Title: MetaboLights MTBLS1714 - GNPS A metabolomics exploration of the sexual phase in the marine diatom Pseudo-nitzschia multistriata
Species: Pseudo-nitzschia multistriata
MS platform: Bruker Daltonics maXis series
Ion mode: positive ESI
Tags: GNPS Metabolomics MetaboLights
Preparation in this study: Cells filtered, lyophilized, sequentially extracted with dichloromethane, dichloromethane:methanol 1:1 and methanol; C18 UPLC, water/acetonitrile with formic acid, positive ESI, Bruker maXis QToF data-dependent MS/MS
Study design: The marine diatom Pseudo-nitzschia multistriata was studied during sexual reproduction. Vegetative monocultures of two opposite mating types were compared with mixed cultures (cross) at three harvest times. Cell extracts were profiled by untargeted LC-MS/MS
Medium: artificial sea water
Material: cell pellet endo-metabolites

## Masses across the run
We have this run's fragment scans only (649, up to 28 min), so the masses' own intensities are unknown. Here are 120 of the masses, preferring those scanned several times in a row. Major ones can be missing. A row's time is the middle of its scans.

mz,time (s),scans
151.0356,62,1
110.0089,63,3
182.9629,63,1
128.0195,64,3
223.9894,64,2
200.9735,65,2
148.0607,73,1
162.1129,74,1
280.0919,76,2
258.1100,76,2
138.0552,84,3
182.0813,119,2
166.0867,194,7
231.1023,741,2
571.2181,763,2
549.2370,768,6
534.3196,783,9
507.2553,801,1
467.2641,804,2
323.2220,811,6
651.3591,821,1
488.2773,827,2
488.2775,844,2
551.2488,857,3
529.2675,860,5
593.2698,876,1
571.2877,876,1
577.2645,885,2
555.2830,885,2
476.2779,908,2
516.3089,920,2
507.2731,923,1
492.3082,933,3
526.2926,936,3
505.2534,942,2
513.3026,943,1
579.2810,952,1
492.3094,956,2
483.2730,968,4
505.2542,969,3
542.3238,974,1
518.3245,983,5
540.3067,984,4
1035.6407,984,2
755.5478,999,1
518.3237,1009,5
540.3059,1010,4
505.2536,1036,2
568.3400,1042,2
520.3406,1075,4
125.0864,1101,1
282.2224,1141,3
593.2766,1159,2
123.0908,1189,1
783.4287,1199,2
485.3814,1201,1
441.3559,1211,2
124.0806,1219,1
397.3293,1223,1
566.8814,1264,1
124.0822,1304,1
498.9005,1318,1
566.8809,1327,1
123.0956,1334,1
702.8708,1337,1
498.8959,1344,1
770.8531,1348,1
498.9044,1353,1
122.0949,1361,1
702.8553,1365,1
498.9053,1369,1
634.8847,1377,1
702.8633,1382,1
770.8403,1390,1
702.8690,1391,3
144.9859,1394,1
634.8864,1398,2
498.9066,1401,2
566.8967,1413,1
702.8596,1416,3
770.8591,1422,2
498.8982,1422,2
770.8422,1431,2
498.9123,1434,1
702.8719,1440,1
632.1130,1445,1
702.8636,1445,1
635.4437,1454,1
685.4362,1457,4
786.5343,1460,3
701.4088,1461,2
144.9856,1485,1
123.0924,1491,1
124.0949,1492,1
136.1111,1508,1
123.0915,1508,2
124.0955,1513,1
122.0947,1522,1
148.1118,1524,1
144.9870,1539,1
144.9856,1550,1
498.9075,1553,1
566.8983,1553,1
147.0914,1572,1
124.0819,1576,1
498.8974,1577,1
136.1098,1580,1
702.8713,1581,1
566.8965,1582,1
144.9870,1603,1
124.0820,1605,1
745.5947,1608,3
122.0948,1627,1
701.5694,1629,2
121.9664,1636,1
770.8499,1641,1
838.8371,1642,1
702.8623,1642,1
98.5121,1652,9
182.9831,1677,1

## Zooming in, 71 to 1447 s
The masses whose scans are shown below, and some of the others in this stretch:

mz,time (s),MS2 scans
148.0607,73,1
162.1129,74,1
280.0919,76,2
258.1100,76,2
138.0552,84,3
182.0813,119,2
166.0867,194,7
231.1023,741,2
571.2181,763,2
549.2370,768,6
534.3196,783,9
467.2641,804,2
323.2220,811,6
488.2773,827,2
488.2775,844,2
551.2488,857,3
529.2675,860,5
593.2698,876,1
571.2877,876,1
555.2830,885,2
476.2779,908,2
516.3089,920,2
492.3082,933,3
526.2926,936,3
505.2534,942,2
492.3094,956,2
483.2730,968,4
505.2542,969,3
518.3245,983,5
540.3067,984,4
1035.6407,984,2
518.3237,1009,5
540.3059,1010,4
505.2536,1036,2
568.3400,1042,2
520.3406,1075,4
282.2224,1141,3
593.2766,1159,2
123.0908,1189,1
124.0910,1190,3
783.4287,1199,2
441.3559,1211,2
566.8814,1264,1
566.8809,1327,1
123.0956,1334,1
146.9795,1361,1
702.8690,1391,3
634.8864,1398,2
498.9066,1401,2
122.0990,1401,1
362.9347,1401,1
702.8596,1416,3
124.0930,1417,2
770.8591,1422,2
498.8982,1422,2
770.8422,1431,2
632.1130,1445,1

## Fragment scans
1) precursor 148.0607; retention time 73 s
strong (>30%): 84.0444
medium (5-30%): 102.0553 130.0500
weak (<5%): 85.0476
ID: [M+H]+ of C5H9NO4: glutamic acid, NC(CCC(=O)O)C(=O)O.
Possible structures for C5H9NO4 [M+H]+ (probability):
- glutamic acid, NC(CCC(=O)O)C(=O)O (0.94)
- other (0.06)
Annotated peaks:
- 130.0500: C5H8NO3+ loss of H2O
- 102.0553: C4H8NO2+ loss of CH2O2
- 84.0444: C4H6NO+ loss of CH2O2 + H2O

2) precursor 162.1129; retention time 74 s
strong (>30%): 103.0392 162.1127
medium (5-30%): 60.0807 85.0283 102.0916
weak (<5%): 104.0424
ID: Composition C7H16NO3+; not identified further.
Annotated peaks:
- 162.1127: precursor
- 103.0392: C4H7O3+ loss of C3H9N
- 102.0916: C5H12NO+ loss of C2H4O2
- 85.0283: C4H5O2+
- 60.0807: C3H10N+ loss of C4H6O3

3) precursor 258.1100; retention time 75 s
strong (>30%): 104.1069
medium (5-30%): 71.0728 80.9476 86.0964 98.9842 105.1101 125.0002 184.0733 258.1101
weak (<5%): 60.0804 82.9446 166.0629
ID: Neutral formula C8H20NO6P ([M+H]+); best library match Glycero-3-phosphocholine, SMILES OCC(O)COP(=O)([O-])OCC[N+](C)(C)C.
Annotated peaks:
- 258.1101: precursor
- 184.0733: C5H15NO4P+ loss of C3H6O2
- 125.0002: C2H6O4P+ loss of C6H15NO2
- 104.1069: C5H14NO+ loss of C3H7O5P
- 98.9842: H4O4P+ loss of C8H17NO2
- 86.0964: C5H12N+ loss of C3H9O6P
- 60.0804: C3H10N+ loss of C5H11O6P

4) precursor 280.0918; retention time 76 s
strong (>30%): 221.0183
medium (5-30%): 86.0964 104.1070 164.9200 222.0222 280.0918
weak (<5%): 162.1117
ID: Elutes with scan 3, and together they fit one molecule, C8H20NO6P, as [M+H]+ there and [M+Na]+ here. [M+Na]+ of C8H20NO6P: Glycero-3-phosphocholine, C[N+](C)(C)CCOP(=O)([O-])OCC(O)CO.
Possible structures for C8H20NO6P [M+Na]+ (probability):
- Glycero-3-phosphocholine, C[N+](C)(C)CCOP(=O)([O-])OCC(O)CO (0.97)
- other (0.03)
Annotated peaks:
- 280.0918: precursor
- 221.0183: C5H11NaO6P+ (piece *CCOP(=O)([O-])OCC(O)CO)
- 104.1070: C5H14NO+ choline
- 86.0964: C5H12N+ loss of C3H8NaO6P

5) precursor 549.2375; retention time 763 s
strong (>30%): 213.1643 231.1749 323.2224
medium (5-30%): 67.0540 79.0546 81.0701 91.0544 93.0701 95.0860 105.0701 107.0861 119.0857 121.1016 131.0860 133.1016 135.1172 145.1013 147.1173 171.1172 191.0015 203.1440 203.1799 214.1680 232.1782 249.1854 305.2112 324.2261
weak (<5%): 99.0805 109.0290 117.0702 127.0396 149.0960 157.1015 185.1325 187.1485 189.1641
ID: Tentatively the lipid SQMG 16:4 (C25H40O11S, [M+H]+).
Annotated peaks:
- 323.2224: C19H31O4+
- 305.2112: C19H29O3+
- 249.1854: C16H25O2+
- 231.1749: C16H23O+
- 213.1643: C16H21+
- 203.1799: C15H23+
- 203.1440: C14H19O+
- 191.0015: C6H7O5S+
- 189.1641: C14H21+
- 185.1325: C14H17+
- 171.1172: C13H15+
- 147.1173: C11H15+
- 145.1013: C11H13+
- 135.1172: C10H15+
- 133.1016: C10H13+
- 131.0860: C10H11+
- 127.0396: C6H7O3+
- 121.1016: C9H13+
- 119.0857: C9H11+
- 117.0702: C9H9+
- 109.0290: C6H5O2+
- 107.0861: C8H11+
- 105.0701: C8H9+
- 95.0860: C7H11+
- 93.0701: C7H9+
- 91.0544: C7H7+
- 81.0701: C6H9+
- 79.0546: C6H7+
- 67.0540: C5H7+

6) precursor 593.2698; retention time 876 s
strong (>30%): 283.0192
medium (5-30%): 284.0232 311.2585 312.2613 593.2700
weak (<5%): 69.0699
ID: Likely formula C25H47O12P ([M+Na]+, ion C25H47NaO12P+).
Annotated peaks:
- 593.2700: precursor
- 311.2585: C19H35O3+
- 283.0192: C6H13NaO9P+

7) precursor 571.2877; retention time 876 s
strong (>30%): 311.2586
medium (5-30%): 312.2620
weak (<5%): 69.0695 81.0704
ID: Comes out with scan 6, and together they fit one molecule, C25H47O12P, as [M+Na]+ there and [M+H]+ here. So this ion is probably C25H48O12P+.
Annotated peaks:
- 311.2586: C19H35O3+

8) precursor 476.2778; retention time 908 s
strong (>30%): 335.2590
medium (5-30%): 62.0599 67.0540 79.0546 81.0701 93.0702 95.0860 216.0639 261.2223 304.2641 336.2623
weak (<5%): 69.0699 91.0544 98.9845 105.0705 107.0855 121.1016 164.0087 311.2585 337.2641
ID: Level 3: LPE 18:3 | C23H42NO7P | [M+H]+.
Annotated peaks:
- 335.2590: C21H35O3+ loss of C2H8NO4P
- 311.2585: C19H35O3+ loss of C4H8NO4P
- 304.2641: C20H34NO+ loss of C3H9O6P
- 261.2223: C18H29O+
- 216.0639: C5H15NO6P+
- 98.9845: H4O4P+
- 95.0860: C7H11+
- 93.0702: C7H9+
- 91.0544: C7H7+
- 81.0701: C6H9+
- 79.0546: C6H7+
- 67.0540: C5H7+
- 62.0599: C2H8NO+

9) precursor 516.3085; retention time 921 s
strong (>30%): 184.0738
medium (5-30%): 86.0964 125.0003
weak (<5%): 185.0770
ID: Lipid LPC 18:4 (C26H46NO7P, [M+H]+); chains and positions are not fixed.
Annotated peaks:
- 184.0738: C5H15NO4P+
- 125.0003: C2H6O4P+
- 86.0964: C5H12N+

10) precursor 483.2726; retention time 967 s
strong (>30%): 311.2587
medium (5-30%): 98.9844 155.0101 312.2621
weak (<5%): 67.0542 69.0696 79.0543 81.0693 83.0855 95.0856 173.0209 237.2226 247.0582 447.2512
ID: Likely formula C22H43O9P ([M+H]+, ion C22H44O9P+). Class: Glycerophospholipids.
Annotated peaks:
- 311.2587: C19H35O3+ loss of C3H9O6P
- 155.0101: C3H8O5P+
- 98.9844: H4O4P+

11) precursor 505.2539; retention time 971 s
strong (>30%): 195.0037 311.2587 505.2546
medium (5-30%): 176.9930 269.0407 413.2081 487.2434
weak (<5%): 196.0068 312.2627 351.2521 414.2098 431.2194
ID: Elutes with scan 10, and the two masses fit one molecule, C22H43O9P, as [M+H]+ there and [M+Na]+ here. Lipid LPG 16:1 (C22H43O9P, [M+Na]+); chains and positions are not fixed.
Annotated peaks:
- 505.2546: precursor
- 487.2434: C22H41NaO8P+ loss of H2O
- 311.2587: C19H35O3+ loss of C3H8NaO6P
- 269.0407: C6H15NaO8P+
- 195.0037: C3H9NaO6P+
- 176.9930: C3H7NaO5P+

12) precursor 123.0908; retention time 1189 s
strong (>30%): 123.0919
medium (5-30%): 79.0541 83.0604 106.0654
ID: Likely formula C7H10N2 ([M+H]+, ion C7H11N2+).
Possible structures for C7H10N2 [M+H]+ (probability):
- 3,4-Diaminotoluene, Cc1ccc(N)c(N)c1 (0.07)
- 2,6-diaminotoluene, Cc1c(N)cccc1N (0.07)
- other (0.86)
Annotated peaks:
- 123.0919: precursor
- 106.0654: C7H8N+ loss of NH3
- 83.0604: C4H7N2+ loss of C3H4
- 79.0541: C6H7+ loss of CH4N2

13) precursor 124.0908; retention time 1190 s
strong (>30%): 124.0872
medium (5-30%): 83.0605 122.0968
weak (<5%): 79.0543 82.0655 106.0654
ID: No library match. Formula: undetermined.

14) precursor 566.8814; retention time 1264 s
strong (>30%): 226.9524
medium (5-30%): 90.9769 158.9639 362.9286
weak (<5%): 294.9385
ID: Likely inorganic or metal-containing ion.

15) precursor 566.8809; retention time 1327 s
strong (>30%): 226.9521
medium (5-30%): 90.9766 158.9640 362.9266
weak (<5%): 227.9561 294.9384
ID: Likely inorganic or metal-containing ion.

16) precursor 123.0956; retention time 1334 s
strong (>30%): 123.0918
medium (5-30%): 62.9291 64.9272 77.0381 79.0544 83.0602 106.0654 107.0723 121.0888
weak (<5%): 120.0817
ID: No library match. Formula: undetermined.

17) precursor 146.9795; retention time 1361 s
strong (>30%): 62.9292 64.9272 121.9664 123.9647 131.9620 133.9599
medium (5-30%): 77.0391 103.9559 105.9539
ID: Likely inorganic or metal-containing ion.

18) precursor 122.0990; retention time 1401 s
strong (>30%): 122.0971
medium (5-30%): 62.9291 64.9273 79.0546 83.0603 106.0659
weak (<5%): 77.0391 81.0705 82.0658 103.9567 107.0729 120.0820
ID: Likely formula C8H11N ([M+H]+, ion C8H12N+).

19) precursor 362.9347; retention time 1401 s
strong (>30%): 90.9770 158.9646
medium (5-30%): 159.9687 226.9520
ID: Likely salt cluster ion: C2H9O10SNa6+.

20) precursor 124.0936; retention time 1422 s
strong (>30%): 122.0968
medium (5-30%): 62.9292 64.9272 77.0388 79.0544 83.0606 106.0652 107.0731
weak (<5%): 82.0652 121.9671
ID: Tentative composition C8H12N+. What was isolated is the M+2 isotope of that ion.

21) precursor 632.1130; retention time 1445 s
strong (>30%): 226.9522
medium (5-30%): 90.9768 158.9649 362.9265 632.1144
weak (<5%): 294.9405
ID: Likely inorganic or metal-containing ion.

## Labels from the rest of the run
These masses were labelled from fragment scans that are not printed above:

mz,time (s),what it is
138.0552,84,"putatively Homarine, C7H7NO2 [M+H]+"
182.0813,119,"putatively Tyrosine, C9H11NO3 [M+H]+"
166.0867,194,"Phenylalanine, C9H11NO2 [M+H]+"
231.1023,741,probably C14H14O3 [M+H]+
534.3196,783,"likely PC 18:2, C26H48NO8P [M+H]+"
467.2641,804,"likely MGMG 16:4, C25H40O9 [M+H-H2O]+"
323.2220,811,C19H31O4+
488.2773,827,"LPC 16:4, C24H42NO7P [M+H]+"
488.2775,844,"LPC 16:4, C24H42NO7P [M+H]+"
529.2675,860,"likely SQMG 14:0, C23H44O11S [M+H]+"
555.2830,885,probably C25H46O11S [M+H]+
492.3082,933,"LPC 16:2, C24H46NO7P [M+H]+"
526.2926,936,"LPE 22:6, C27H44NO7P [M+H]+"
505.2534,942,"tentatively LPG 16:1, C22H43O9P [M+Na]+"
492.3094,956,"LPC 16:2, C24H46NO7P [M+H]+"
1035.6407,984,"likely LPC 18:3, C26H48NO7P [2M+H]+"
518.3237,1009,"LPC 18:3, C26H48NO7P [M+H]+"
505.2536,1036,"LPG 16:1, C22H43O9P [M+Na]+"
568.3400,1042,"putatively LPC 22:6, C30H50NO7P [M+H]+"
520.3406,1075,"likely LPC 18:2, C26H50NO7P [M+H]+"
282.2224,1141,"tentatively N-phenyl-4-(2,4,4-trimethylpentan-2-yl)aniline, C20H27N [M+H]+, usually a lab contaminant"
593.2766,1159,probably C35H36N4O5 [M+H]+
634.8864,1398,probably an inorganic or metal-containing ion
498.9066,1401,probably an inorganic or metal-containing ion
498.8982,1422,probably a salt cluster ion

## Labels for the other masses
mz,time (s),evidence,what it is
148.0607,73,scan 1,"glutamic acid, C5H9NO4 [M+H]+"
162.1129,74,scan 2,C7H16NO3+
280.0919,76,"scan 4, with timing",probably [M+Na]+ of the molecule that gives 258.1100 (putatively Glycero-3-phosphocholine)
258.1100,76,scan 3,"putatively Glycero-3-phosphocholine, C8H20NO6P [M+H]+"
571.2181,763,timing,probably [M+Na]+ of the molecule that gives 549.2370 (tentatively SQMG 16:4)
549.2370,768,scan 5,"tentatively SQMG 16:4, C25H40O11S [M+H]+"
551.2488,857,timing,probably [M+Na]+ of the molecule that gives 529.2675 (likely SQMG 14:0)
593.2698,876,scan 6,probably C25H47O12P [M+Na]+
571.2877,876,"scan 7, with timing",probably [M+H]+ of the molecule that gives 593.2698 (C25H47O12P)
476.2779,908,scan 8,"LPE 18:3, C23H42NO7P [M+H]+"
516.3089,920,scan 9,"LPC 18:4, C26H46NO7P [M+H]+"
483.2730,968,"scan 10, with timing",probably [M+H]+ of the molecule that gives 505.2542 (LPG 16:1)
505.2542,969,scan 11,"LPG 16:1, C22H43O9P [M+Na]+"
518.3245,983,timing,probably [M+H]+ of the molecule that gives 1035.6407 (likely LPC 18:3)
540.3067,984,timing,probably [M+Na]+ of the molecule that gives 1035.6407 (likely LPC 18:3)
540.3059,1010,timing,probably [M+Na]+ of the molecule that gives 518.3237 (LPC 18:3)
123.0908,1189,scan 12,probably C7H10N2 [M+H]+
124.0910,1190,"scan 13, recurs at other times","unassigned (perhaps background, or a peak's tail)"
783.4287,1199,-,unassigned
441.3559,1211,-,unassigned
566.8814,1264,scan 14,probably an inorganic or metal-containing ion
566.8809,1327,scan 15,probably an inorganic or metal-containing ion
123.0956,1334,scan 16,unassigned
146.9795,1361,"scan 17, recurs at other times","probably an inorganic or metal-containing ion (perhaps background, or a peak's tail)"
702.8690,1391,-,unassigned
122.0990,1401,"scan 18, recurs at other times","probably C8H11N [M+H]+ (perhaps background, or a peak's tail)"
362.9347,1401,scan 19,probably a salt cluster ion
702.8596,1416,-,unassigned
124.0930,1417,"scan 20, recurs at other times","perhaps an isotope peak of C8H12N+ (perhaps background, or a peak's tail)"
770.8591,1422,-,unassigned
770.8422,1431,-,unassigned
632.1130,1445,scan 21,probably an inorganic or metal-containing ion

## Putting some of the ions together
- At 76 s, 2 masses probably come from one molecule, putatively Glycero-3-phosphocholine (C8H20NO6P): 258.1100 [M+H]+ and 280.0919 [M+Na]+.
- At 768 s, 2 masses probably come from one molecule, tentatively SQMG 16:4 (C25H40O11S): 549.2370 [M+H]+ and 571.2181 [M+Na]+.
- At 860 s, 2 masses probably come from one molecule, likely SQMG 14:0 (C23H44O11S): 529.2675 [M+H]+ and 551.2488 [M+Na]+.
- At 876 s, 2 masses probably come from one molecule, C25H47O12P: 593.2698 [M+Na]+ and 571.2877 [M+H]+.
- At 969 s, 2 masses probably come from one molecule, LPG 16:1 (C22H43O9P): 505.2542 [M+Na]+ and 483.2730 [M+H]+.
- At 984 s, 3 masses probably come from one molecule, likely LPC 18:3 (C26H48NO7P): 1035.6407 [2M+H]+, 518.3245 [M+H]+ and 540.3067 [M+Na]+.
- At 1009 s, 2 masses probably come from one molecule, LPC 18:3 (C26H48NO7P): 518.3237 [M+H]+ and 540.3059 [M+Na]+.